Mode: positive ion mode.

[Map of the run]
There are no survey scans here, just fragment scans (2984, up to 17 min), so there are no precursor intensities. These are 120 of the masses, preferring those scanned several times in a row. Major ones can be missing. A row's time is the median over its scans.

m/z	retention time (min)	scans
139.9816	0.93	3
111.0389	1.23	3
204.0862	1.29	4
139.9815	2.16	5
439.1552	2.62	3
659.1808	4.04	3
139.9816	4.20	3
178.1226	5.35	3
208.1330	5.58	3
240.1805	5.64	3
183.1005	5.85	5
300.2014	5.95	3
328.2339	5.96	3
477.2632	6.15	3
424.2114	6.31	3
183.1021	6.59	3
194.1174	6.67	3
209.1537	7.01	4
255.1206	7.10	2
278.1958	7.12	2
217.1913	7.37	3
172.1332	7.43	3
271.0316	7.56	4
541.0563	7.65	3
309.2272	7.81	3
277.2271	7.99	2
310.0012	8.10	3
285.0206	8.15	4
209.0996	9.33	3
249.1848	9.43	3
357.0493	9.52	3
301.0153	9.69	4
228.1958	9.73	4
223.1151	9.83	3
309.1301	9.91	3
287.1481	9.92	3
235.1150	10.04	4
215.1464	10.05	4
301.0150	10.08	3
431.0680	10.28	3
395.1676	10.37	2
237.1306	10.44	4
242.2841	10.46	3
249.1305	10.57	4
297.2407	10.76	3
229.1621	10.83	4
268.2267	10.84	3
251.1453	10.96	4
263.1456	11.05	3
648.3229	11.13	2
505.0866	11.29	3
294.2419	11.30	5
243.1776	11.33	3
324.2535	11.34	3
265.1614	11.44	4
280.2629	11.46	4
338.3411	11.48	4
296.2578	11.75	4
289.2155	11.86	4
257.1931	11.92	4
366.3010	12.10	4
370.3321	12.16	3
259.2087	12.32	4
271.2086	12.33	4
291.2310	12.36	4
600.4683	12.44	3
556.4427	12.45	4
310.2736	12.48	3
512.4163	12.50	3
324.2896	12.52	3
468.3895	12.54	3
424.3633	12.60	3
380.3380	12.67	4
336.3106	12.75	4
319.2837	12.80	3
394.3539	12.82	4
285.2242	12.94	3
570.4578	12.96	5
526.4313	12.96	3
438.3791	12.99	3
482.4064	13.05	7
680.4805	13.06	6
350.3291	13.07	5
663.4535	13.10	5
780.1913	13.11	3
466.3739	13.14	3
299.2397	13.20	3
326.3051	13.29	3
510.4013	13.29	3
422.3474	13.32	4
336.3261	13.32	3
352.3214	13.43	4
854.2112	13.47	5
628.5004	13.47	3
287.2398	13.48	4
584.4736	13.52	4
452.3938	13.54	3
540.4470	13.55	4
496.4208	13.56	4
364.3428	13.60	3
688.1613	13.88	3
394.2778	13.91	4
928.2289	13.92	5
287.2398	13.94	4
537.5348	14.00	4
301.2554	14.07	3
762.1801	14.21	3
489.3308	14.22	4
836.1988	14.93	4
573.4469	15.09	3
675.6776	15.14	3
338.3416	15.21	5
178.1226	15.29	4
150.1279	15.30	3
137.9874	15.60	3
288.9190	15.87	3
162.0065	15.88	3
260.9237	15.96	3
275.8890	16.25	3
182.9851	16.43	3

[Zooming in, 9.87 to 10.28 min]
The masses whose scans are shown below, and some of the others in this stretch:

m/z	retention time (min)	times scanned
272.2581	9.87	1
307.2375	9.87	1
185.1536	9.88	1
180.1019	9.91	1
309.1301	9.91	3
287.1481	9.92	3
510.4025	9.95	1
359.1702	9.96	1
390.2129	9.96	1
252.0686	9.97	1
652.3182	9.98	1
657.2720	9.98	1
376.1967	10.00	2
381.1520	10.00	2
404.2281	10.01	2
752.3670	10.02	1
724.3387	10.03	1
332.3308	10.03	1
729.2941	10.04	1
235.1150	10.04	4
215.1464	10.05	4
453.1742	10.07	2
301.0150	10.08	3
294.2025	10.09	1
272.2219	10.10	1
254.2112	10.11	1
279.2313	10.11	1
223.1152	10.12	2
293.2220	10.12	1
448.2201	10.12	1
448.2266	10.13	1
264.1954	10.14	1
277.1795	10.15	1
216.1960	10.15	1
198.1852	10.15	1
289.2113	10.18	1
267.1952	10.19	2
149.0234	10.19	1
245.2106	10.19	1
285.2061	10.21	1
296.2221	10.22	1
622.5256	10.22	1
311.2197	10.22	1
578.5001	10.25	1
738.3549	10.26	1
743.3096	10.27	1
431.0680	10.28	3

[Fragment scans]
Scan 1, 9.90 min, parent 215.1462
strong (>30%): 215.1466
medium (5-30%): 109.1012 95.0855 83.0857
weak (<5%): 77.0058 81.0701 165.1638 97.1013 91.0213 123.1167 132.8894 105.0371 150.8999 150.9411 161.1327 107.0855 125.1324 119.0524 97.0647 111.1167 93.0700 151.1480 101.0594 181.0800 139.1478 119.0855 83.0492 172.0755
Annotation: C12H23OS+; most likely C12H22OS as [M+H]+. No structure assigned.
Assigned peaks:
215.1466 C12H23OS+ precursor
165.1638 C12H21+ loss of H2OS
161.1327 C12H17+
151.1480 C11H19+ loss of CH4OS
139.1478 C10H19+ loss of C2H4OS
125.1324 C9H17+ loss of C3H6OS
123.1167 C9H15+ loss of C3H8OS
119.0855 C9H11+
119.0524 C5H11OS+ loss of C7H12
111.1167 C8H15+ loss of C4H8OS
109.1012 C8H13+ loss of C4H10OS
107.0855 C8H11+
105.0371 C4H9OS+ loss of C8H14
97.1013 C7H13+ loss of C5H10OS
97.0647 C6H9O+ loss of C6H14S
95.0855 C7H11+ loss of C5H12OS
93.0700 C7H9+
91.0213 C3H7OS+ loss of C9H16
83.0857 C6H11+ loss of C6H12OS
83.0492 C5H7O+ loss of C7H16S
81.0701 C6H9+ loss of C6H14OS
77.0058 C2H5OS+ loss of C10H18

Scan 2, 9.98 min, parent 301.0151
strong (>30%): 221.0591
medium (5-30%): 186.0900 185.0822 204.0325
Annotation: Precursor loses SO3 to 221.0591. Tentative formulas, best first: C10H10ClN4O3S+, score 0.23.

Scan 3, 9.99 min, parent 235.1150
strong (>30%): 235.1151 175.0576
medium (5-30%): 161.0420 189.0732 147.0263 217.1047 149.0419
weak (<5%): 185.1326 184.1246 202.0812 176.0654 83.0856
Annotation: Composition C14H19OS+; not identified further.
Assigned peaks:
235.1151 C14H19OS+ precursor
217.1047 C14H17S+ loss of H2O
189.0732 C12H13S+ loss of C2H6O
185.1326 C14H17+ loss of H2OS
175.0576 C11H11S+ loss of C3H8O
161.0420 C10H9S+ loss of C4H10O
149.0419 C9H9S+ loss of C5H10O
147.0263 C9H7S+ loss of C5H12O
83.0856 C6H11+ loss of C8H8OS

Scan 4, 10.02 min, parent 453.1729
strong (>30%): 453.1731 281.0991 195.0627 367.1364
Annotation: Tentatively CC1CC(=O)OC(C)CC(=O)OC(C)CC(=O)OC(C)CC(=O)OC(C)CC(=O)O1 (C20H30O10, [M+Na]+). Class: Carboxylic acids and derivatives.
Ranked candidates for C20H30O10 [M+Na]+:
CC1CC(=O)OC(C)CC(=O)OC(C)CC(=O)OC(C)CC(=O)OC(C)CC(=O)O1, p=0.51
CCC1OC(=O)C(CC)OC(=O)C(CC)OC(=O)C(CC)OC(=O)C(CC)OC1=O, p=0.04
not listed, p=0.45
Assigned peaks:
453.1731 C20H30NaO10+ precursor
367.1364 C16H24NaO8+ loss of C4H6O2
281.0991 C12H18NaO6+ loss of C8H12O4
195.0627 C8H12NaO4+

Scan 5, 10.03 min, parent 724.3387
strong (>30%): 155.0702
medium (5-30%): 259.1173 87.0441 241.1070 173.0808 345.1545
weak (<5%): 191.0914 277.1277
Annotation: C32H54NO17+; most likely C32H50O17 as [M+NH4]+. No structure assigned.
Ranked candidates for C32H50O17 [M+NH4]+:
CC(O)CC(=O)OC(C)CC(=O)OC(C)CC(=O)OC(C)CC(=O)OC(C)CC(=O)OC(C)CC(=O)OC(C)CC(=O)OC(C)CC(=O)O (in silico), p=0.24
not listed, p=0.76
Assigned peaks:
345.1545 C16H25O8+
277.1277 C12H21O7+
259.1173 C12H19O6+
241.1070 C12H17O5+
191.0914 C8H15O5+
173.0808 C8H13O4+
155.0702 C8H11O3+
87.0441 C4H7O2+

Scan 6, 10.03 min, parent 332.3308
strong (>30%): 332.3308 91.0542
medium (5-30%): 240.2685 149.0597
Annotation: Composition C23H42N+; not identified further. Class: Benzene and substituted derivatives.
Assigned peaks:
332.3308 C23H42N+ precursor
240.2685 C16H34N+ loss of C7H8
91.0542 C7H7+

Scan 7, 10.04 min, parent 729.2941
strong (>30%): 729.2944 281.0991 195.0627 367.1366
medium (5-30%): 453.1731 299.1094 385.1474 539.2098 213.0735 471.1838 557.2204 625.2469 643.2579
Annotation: Elutes with scan 5, and together they fit one molecule, C32H50O17, as [M+NH4]+ there and [M+Na]+ here. So this ion is probably C32H50NaO17+.
Ranked candidates for C32H50O17 [M+Na]+:
CC(O)CC(=O)OC(C)CC(=O)OC(C)CC(=O)OC(C)CC(=O)OC(C)CC(=O)OC(C)CC(=O)OC(C)CC(=O)OC(C)CC(=O)O (in silico), p=0.23
not listed, p=0.77
Assigned peaks:
729.2944 C32H50NaO17+ precursor
299.1094 C12H20NaO7+
281.0991 C12H18NaO6+
213.0735 C8H14NaO5+
195.0627 C8H12NaO4+

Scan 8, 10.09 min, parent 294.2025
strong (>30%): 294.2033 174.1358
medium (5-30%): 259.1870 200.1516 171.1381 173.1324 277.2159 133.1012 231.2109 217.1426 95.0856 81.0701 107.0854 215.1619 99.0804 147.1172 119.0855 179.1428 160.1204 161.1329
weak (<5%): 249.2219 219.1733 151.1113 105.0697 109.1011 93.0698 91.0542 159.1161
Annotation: C15H29NNaO3+; most likely C15H29NO3 as [M+Na]+. No structure assigned. This ion alone may not settle the call.
Assigned peaks:
294.2033 C15H29NNaO3+ precursor
179.1428 C12H19O+
173.1324 C13H17+
171.1381 C10H19O2+ loss of C5H10NNaO
161.1329 C12H17+
159.1161 C12H15+
151.1113 C10H15O+
147.1172 C11H15+
133.1012 C10H13+
119.0855 C9H11+
109.1011 C8H13+ loss of C7H16NNaO3
107.0854 C8H11+
105.0697 C8H9+
99.0804 C6H11O+ loss of C9H18NNaO2
95.0856 C7H11+ loss of C8H18NNaO3
93.0698 C7H9+
91.0542 C7H7+
81.0701 C6H9+

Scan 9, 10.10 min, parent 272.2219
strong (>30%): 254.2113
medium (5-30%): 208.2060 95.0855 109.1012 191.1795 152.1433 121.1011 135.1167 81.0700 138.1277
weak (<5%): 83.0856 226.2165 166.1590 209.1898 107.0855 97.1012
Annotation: Appears at about the same time as scan 8, and the two masses fit one molecule, C15H29NO3, as [M+Na]+ there and [M+H]+ here. That would make the ion C15H30NO3+.
Ranked candidates for C15H29NO3 [M+H]+:
15-amino-15-oxopentadecanoic acid, NC(=O)CCCCCCCCCCCCCC(=O)O (in silico), p=0.16
not listed, p=0.84
Assigned peaks:
254.2113 C15H28NO2+ loss of H2O
226.2165 C14H28NO+ loss of CH2O2
209.1898 C14H25O+ loss of CH5NO2
208.2060 C14H26N+ loss of CH2O2 + H2O
191.1795 C14H23+
166.1590 C11H20N+ loss of C4H10O3
152.1433 C10H18N+ loss of C5H12O3
138.1277 C9H16N+ loss of C6H14O3
135.1167 C10H15+
121.1011 C9H13+
109.1012 C8H13+ loss of C7H17NO3
107.0855 C8H11+
97.1012 C7H13+ loss of C8H17NO3
95.0855 C7H11+ loss of C8H19NO3
83.0856 C6H11+ loss of C9H19NO3
81.0700 C6H9+ loss of C9H21NO3

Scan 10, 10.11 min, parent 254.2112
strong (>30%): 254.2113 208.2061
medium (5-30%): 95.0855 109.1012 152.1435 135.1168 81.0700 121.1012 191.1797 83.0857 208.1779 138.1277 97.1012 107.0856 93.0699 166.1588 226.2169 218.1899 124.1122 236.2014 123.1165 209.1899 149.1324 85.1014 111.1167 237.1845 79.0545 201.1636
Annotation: Composition C15H28NO2+; not identified further.
Assigned peaks:
254.2113 C15H28NO2+ precursor
237.1845 C15H25O2+ loss of NH3
236.2014 C15H26NO+ loss of H2O
226.2169 C14H28NO+ loss of CO
218.1899 C15H24N+ loss of 2 H2O
209.1899 C14H25O+ loss of CH3NO
208.2061 C14H26N+ loss of CH2O2
201.1636 C15H21+ loss of 2 H2O + NH3
191.1797 C14H23+ loss of CH5NO2
166.1588 C11H20N+ loss of C4H8O2
152.1435 C10H18N+ loss of C5H10O2
149.1324 C11H17+ loss of C4H11NO2
138.1277 C9H16N+ loss of C6H12O2
135.1168 C10H15+ loss of C5H13NO2
124.1122 C8H14N+ loss of C7H14O2
123.1165 C9H15+ loss of C6H13NO2
121.1012 C9H13+ loss of C6H15NO2
111.1167 C8H15+ loss of C7H13NO2
109.1012 C8H13+ loss of C7H15NO2
107.0856 C8H11+ loss of C7H17NO2
97.1012 C7H13+ loss of C8H15NO2
95.0855 C7H11+ loss of C8H17NO2
93.0699 C7H9+ loss of C8H19NO2
85.1014 C6H13+ loss of C9H15NO2
83.0857 C6H11+ loss of C9H17NO2
81.0700 C6H9+ loss of C9H19NO2
79.0545 C6H7+ loss of C9H21NO2

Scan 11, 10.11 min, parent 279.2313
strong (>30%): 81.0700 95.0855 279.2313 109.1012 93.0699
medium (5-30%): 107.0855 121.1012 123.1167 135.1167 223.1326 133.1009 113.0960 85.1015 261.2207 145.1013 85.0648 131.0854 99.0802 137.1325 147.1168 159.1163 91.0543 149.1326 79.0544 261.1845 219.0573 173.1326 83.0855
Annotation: Probably FA 18:3, C18H30O2, as [M+H]+.
Assigned peaks:
279.2313 C18H31O2+ precursor
261.2207 C18H29O+ loss of H2O
149.1326 C11H17+ loss of C7H14O2
147.1168 C11H15+ loss of C7H16O2
145.1013 C11H13+
137.1325 C10H17+ loss of C8H14O2
135.1167 C10H15+ loss of C8H16O2
133.1009 C10H13+ loss of C8H18O2
131.0854 C10H11+
123.1167 C9H15+ loss of C9H16O2
121.1012 C9H13+ loss of C9H18O2
113.0960 C7H13O+ loss of C11H18O
109.1012 C8H13+ loss of C10H18O2
107.0855 C8H11+ loss of C10H20O2
99.0802 C6H11O+ loss of C12H20O
95.0855 C7H11+ loss of C11H20O2
93.0699 C7H9+ loss of C11H22O2
91.0543 C7H7+ loss of C11H24O2
85.1015 C6H13+ loss of C12H18O2
85.0648 C5H9O+ loss of C13H22O
83.0855 C6H11+ loss of C12H20O2
81.0700 C6H9+ loss of C12H22O2
79.0544 C6H7+

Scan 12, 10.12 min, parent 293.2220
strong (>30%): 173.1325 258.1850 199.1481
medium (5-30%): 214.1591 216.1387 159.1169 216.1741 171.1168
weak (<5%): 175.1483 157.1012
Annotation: Best ion formula, uncertain: C17H29N2O2+.
Assigned peaks:
258.1850 C17H24NO+ loss of H2O + NH3
216.1741 C15H22N+ loss of C2H7NO2
216.1387 C14H18NO+
214.1591 C15H20N+
199.1481 C15H19+
175.1483 C13H19+ loss of C4H10N2O2
173.1325 C13H17+ loss of C4H12N2O2
159.1169 C12H15+ loss of C5H14N2O2
157.1012 C12H13+

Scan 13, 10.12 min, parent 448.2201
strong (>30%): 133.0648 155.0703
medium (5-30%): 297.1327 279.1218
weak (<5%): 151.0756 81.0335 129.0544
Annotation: Elutes with scan 4, and the two masses fit one molecule, C20H30O10, as [M+Na]+ there and [M+NH4]+ here. That would make the ion C20H34NO10+.
Assigned peaks:
297.1327 C15H21O6+ loss of C5H13NO4
155.0703 C8H11O3+
151.0756 C9H11O2+
133.0648 C9H9O+
129.0544 C6H9O3+
81.0335 C5H5O+

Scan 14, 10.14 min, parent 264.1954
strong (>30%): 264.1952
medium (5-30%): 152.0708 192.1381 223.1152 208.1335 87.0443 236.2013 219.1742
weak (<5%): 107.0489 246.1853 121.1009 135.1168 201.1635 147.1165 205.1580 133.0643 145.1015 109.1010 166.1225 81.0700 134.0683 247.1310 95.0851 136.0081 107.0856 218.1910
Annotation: C16H26NO2+; most likely C16H25NO2 as [M+H]+. No structure assigned.
Assigned peaks:
264.1952 C16H26NO2+ precursor
246.1853 C16H24NO+ loss of H2O
236.2013 C15H26NO+ loss of CO
219.1742 C15H23O+ loss of CH3NO
218.1910 C15H24N+ loss of CH2O2
208.1335 C12H18NO2+ loss of C4H8
205.1580 C14H21O+ loss of C2H5NO
201.1635 C15H21+ loss of CH5NO2
192.1381 C12H18NO+ loss of C4H8O
166.1225 C10H16NO+ loss of C6H10O
152.0708 C8H10NO2+ loss of C8H16
147.1165 C11H15+ loss of C5H11NO2
145.1015 C11H13+ loss of C5H13NO2
135.1168 C10H15+ loss of C6H11NO2
133.0643 C9H9O+ loss of C7H17NO
121.1009 C9H13+ loss of C7H13NO2
109.1010 C8H13+ loss of C8H13NO2
107.0856 C8H11+ loss of C8H15NO2
107.0489 C7H7O+ loss of C9H19NO
95.0851 C7H11+ loss of C9H15NO2
87.0443 C4H7O2+ loss of C12H19N
81.0700 C6H9+ loss of C10H17NO2

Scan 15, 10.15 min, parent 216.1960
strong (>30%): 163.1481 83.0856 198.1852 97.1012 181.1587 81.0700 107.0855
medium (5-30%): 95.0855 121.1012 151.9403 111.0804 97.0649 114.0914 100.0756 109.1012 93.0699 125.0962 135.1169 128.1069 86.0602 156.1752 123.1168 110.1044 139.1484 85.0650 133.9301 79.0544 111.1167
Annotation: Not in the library, but it fragments like 3-hydroxylauric acid (CCCCCCCCCC(O)CC(=O)O) offset by -0.9840 = +HN -O. So [M+H]+ of C12H25NO2. Suggests O replaced by NH (such as acid to amide). The scaffold is a hypothesis.
Assigned peaks:
198.1852 C12H24NO+ loss of H2O
181.1587 C12H21O+ loss of H2O + NH3
163.1481 C12H19+ loss of 2 H2O + NH3
156.1752 C10H22N+ loss of C2H4O2
139.1484 C10H19+ loss of C2H7NO2
135.1169 C10H15+
128.1069 C7H14NO+ loss of C5H12O
123.1168 C9H15+
121.1012 C9H13+
114.0914 C6H12NO+ loss of C6H14O
111.1167 C8H15+ loss of C4H11NO2
111.0804 C7H11O+
109.1012 C8H13+
107.0855 C8H11+
100.0756 C5H10NO+ loss of C7H16O
97.1012 C7H13+ loss of C5H13NO2
97.0649 C6H9O+
95.0855 C7H11+
93.0699 C7H9+
86.0602 C4H8NO+ loss of C8H18O
85.0650 C5H9O+ loss of C7H17NO
83.0856 C6H11+ loss of C6H15NO2
81.0700 C6H9+
79.0544 C6H7+

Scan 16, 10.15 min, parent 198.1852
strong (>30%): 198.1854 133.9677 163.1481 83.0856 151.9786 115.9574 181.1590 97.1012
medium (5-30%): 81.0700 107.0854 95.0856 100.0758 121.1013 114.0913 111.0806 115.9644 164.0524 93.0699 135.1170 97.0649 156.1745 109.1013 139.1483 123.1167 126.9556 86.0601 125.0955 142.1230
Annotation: Comes out with scan 15, and together they fit one molecule, C12H25NO2, as [M+H]+ there and [M+H-H2O]+ here. That would make the ion C12H24NO+.
Assigned peaks:
198.1854 C12H24NO+ precursor
181.1590 C12H21O+ loss of NH3
163.1481 C12H19+ loss of H2O + NH3
156.1745 C10H22N+ loss of C2H2O
142.1230 C8H16NO+ loss of C4H8
139.1483 C10H19+ loss of C2H5NO
135.1170 C10H15+
125.0955 C8H13O+ loss of C4H11N
123.1167 C9H15+ loss of C3H9NO
121.1013 C9H13+
114.0913 C6H12NO+ loss of C6H12
111.0806 C7H11O+ loss of C5H13N
109.1013 C8H13+ loss of C4H11NO
107.0854 C8H11+
100.0758 C5H10NO+ loss of C7H14
97.1012 C7H13+ loss of C5H11NO
97.0649 C6H9O+ loss of C6H15N
95.0856 C7H11+ loss of C5H13NO
93.0699 C7H9+
86.0601 C4H8NO+ loss of C8H16
83.0856 C6H11+ loss of C6H13NO
81.0700 C6H9+ loss of C6H15NO

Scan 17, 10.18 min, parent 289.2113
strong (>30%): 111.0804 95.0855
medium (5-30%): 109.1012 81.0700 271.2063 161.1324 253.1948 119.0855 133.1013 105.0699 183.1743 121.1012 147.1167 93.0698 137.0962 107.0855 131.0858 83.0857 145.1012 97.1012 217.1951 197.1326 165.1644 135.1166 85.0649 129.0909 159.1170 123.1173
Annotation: Small ions: 123.1173 C9H15+, 109.1012 C8H13+, 97.1012 C7H13+, 95.0855 C7H11+, 83.0857 C6H11+, 81.0700 C6H9+. Tentative formulas, best first: C14H29N2O4+, score 0.23.

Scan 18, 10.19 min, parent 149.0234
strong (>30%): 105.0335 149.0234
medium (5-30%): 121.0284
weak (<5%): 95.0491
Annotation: Composition C8H5O3+; not identified further.
Assigned peaks:
149.0234 C8H5O3+ precursor
121.0284 C7H5O2+ loss of CO
105.0335 C7H5O+ loss of CO2

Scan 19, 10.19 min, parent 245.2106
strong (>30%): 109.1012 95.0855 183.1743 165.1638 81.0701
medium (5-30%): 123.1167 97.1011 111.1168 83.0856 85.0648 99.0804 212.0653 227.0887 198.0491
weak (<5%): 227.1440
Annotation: C14H29O3+; most likely C14H28O3 as [M+H]+. No structure assigned.
Assigned peaks:
183.1743 C12H23O+ loss of C2H6O2
165.1638 C12H21+
123.1167 C9H15+
111.1168 C8H15+ loss of C6H14O3
109.1012 C8H13+
99.0804 C6H11O+ loss of C8H18O2
97.1011 C7H13+ loss of C7H16O3
95.0855 C7H11+
85.0648 C5H9O+ loss of C9H20O2
83.0856 C6H11+ loss of C8H18O3
81.0701 C6H9+

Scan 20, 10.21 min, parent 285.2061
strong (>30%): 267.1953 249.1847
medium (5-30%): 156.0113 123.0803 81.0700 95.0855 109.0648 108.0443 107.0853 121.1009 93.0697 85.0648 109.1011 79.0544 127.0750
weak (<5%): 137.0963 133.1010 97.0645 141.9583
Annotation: Composition C16H29O4+; not identified further.
Assigned peaks:
267.1953 C16H27O3+ loss of H2O
249.1847 C16H25O2+ loss of 2 H2O
137.0963 C9H13O+ loss of C7H16O3
133.1010 C10H13+
127.0750 C7H11O2+ loss of C9H18O2
123.0803 C8H11O+ loss of C8H18O3
121.1009 C9H13+ loss of C7H16O4
109.1011 C8H13+ loss of C8H16O4
109.0648 C7H9O+ loss of C9H20O3
107.0853 C8H11+ loss of C8H18O4
97.0645 C6H9O+ loss of C10H20O3
95.0855 C7H11+ loss of C9H18O4
93.0697 C7H9+ loss of C9H20O4
85.0648 C5H9O+
81.0700 C6H9+
79.0544 C6H7+

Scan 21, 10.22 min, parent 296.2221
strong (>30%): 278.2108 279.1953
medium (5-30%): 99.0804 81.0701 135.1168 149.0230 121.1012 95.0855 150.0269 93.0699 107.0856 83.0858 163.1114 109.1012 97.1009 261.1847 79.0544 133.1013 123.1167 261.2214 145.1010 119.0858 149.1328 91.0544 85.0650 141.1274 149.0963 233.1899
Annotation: Composition C17H30NO3+; not identified further.
Assigned peaks:
279.1953 C17H27O3+ loss of NH3
278.2108 C17H28NO2+ loss of H2O
261.1847 C17H25O2+ loss of H2O + NH3
233.1899 C16H25O+ loss of CH5NO2
163.1114 C11H15O+ loss of C6H15NO2
149.1328 C11H17+ loss of C6H13NO3
149.0963 C10H13O+ loss of C7H17NO2
145.1010 C11H13+
141.1274 C9H17O+ loss of C8H13NO2
135.1168 C10H15+ loss of C7H15NO3
133.1013 C10H13+ loss of C7H17NO3
123.1167 C9H15+ loss of C8H15NO3
121.1012 C9H13+ loss of C8H17NO3
119.0858 C9H11+ loss of C8H19NO3
109.1012 C8H13+ loss of C9H17NO3
107.0856 C8H11+ loss of C9H19NO3
99.0804 C6H11O+ loss of C11H19NO2
97.1009 C7H13+ loss of C10H17NO3
95.0855 C7H11+
93.0699 C7H9+
91.0544 C7H7+
85.0650 C5H9O+
83.0858 C6H11+
81.0701 C6H9+
79.0544 C6H7+

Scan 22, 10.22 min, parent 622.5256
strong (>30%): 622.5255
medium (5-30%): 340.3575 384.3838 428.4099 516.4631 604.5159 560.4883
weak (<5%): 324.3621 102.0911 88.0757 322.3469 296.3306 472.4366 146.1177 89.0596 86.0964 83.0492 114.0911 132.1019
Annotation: C34H72NO8+ fits the precursor's mass; [M+H]+ of C34H71NO8. Structure not assigned.
Assigned peaks:
622.5255 C34H72NO8+ precursor
604.5159 C34H70NO7+ loss of H2O
560.4883 C32H66NO6+ loss of C2H6O2
516.4631 C30H62NO5+ loss of C4H10O3
472.4366 C28H58NO4+ loss of C6H14O4
428.4099 C26H54NO3+ loss of C8H18O5
384.3838 C24H50NO2+
340.3575 C22H46NO+
324.3621 C22H46N+
322.3469 C22H44N+
296.3306 C20H42N+
146.1177 C7H16NO2+
132.1019 C6H14NO2+
114.0911 C6H12NO+
102.0911 C5H12NO+
88.0757 C4H10NO+
86.0964 C5H12N+
83.0492 C5H7O+

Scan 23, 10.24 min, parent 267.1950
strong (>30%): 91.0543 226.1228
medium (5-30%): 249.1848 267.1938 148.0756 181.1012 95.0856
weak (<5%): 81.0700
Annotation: Composition C16H27O3+; not identified further.
Assigned peaks:
267.1938 C16H27O3+ precursor
249.1848 C16H25O2+ loss of H2O
95.0856 C7H11+ loss of C9H16O3
91.0543 C7H7+ loss of C9H20O3
81.0700 C6H9+ loss of C10H18O3

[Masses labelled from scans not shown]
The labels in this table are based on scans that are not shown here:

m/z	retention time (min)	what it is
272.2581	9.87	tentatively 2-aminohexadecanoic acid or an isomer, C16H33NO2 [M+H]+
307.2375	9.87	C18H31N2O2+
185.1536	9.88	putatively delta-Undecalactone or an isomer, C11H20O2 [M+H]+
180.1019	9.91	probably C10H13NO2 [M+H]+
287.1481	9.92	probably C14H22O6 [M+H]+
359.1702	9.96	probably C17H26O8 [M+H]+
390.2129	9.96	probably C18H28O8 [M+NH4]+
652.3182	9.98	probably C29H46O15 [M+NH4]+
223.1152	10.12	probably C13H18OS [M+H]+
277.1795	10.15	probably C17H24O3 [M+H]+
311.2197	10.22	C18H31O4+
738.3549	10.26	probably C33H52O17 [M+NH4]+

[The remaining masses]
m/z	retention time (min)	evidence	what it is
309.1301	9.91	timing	probably [M+Na]+ of the molecule that gives 287.1481 (C14H22O6)
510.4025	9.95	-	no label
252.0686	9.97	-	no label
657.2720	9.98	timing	probably [M+Na]+ of the molecule that gives 652.3182 (C29H46O15)
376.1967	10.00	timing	probably [M+NH4]+ of the molecule that gives 359.1702 (C17H26O8)
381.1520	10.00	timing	probably [M+Na]+ of the molecule that gives 359.1702 (C17H26O8)
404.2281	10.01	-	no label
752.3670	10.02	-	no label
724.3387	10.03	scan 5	probably C32H50O17 [M+NH4]+
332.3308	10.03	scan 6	C23H42N+
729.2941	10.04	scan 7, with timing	probably [M+Na]+ of the molecule that gives 724.3387 (C32H50O17)
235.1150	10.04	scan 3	C14H19OS+
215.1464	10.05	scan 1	probably C12H22OS [M+H]+
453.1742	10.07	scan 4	tentatively CC1CC(=O)OC(C)CC(=O)OC(C)CC(=O)OC(C)CC(=O)OC(C)CC(=O)O1, C20H30O10 [M+Na]+, usually a lab contaminant
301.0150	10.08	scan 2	no label
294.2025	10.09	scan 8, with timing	probably [M+Na]+ of the molecule that gives 272.2219 (C15H29NO3)
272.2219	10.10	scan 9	probably C15H29NO3 [M+H]+
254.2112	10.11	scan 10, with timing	probably [M+H-H2O]+ of the molecule that gives 272.2219 (C15H29NO3)
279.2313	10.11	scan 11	likely FA 18:3, C18H30O2 [M+H]+
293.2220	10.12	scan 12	tentatively C17H29N2O2+
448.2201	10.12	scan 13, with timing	probably [M+NH4]+ of the molecule that gives 453.1742 (C20H30O10), usually a lab contaminant
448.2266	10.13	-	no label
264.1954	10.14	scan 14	probably C16H25NO2 [M+H]+
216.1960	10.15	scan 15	probably C12H25NO2 [M+H]+
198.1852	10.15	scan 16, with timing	probably [M+H-H2O]+ of the molecule that gives 216.1960 (C12H25NO2)
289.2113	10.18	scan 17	no label
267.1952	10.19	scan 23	C16H27O3+
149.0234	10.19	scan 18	C8H5O3+
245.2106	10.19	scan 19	probably C14H28O3 [M+H]+
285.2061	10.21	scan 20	C16H29O4+
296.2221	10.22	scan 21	C17H30NO3+
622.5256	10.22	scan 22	probably C34H71NO8 [M+H]+
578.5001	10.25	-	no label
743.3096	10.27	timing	probably [M+Na]+ of the molecule that gives 738.3549 (C33H52O17)
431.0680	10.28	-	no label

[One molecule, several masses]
- At 9.92 min, 2 masses probably come from one molecule, C14H22O6: 287.1481 [M+H]+ and 309.1301 [M+Na]+.
- At 9.96 min, 3 masses probably come from one molecule, C17H26O8: 359.1702 [M+H]+, 381.1520 [M+Na]+ and 376.1967 [M+NH4]+.
- At 9.98 min, 2 masses probably come from one molecule, C29H46O15: 652.3182 [M+NH4]+ and 657.2720 [M+Na]+.
- At 10.03 min, 2 masses probably come from one molecule, C32H50O17: 724.3387 [M+NH4]+ and 729.2941 [M+Na]+.
- At 10.07 min, 2 masses probably come from one molecule, tentatively CC1CC(=O)OC(C)CC(=O)OC(C)CC(=O)OC(C)CC(=O)OC(C)CC(=O)O1 (C20H30O10), usually a lab contaminant: 453.1742 [M+Na]+ and 448.2201 [M+NH4]+.
- At 10.10 min, 3 masses probably come from one molecule, C15H29NO3: 272.2219 [M+H]+, 294.2025 [M+Na]+ and 254.2112 [M+H-H2O]+.
- At 10.15 min, 2 masses probably come from one molecule, C12H25NO2: 216.1960 [M+H]+ and 198.1852 [M+H-H2O]+.
- At 10.26 min, 2 masses probably come from one molecule, C33H52O17: 738.3549 [M+NH4]+ and 743.3096 [M+Na]+.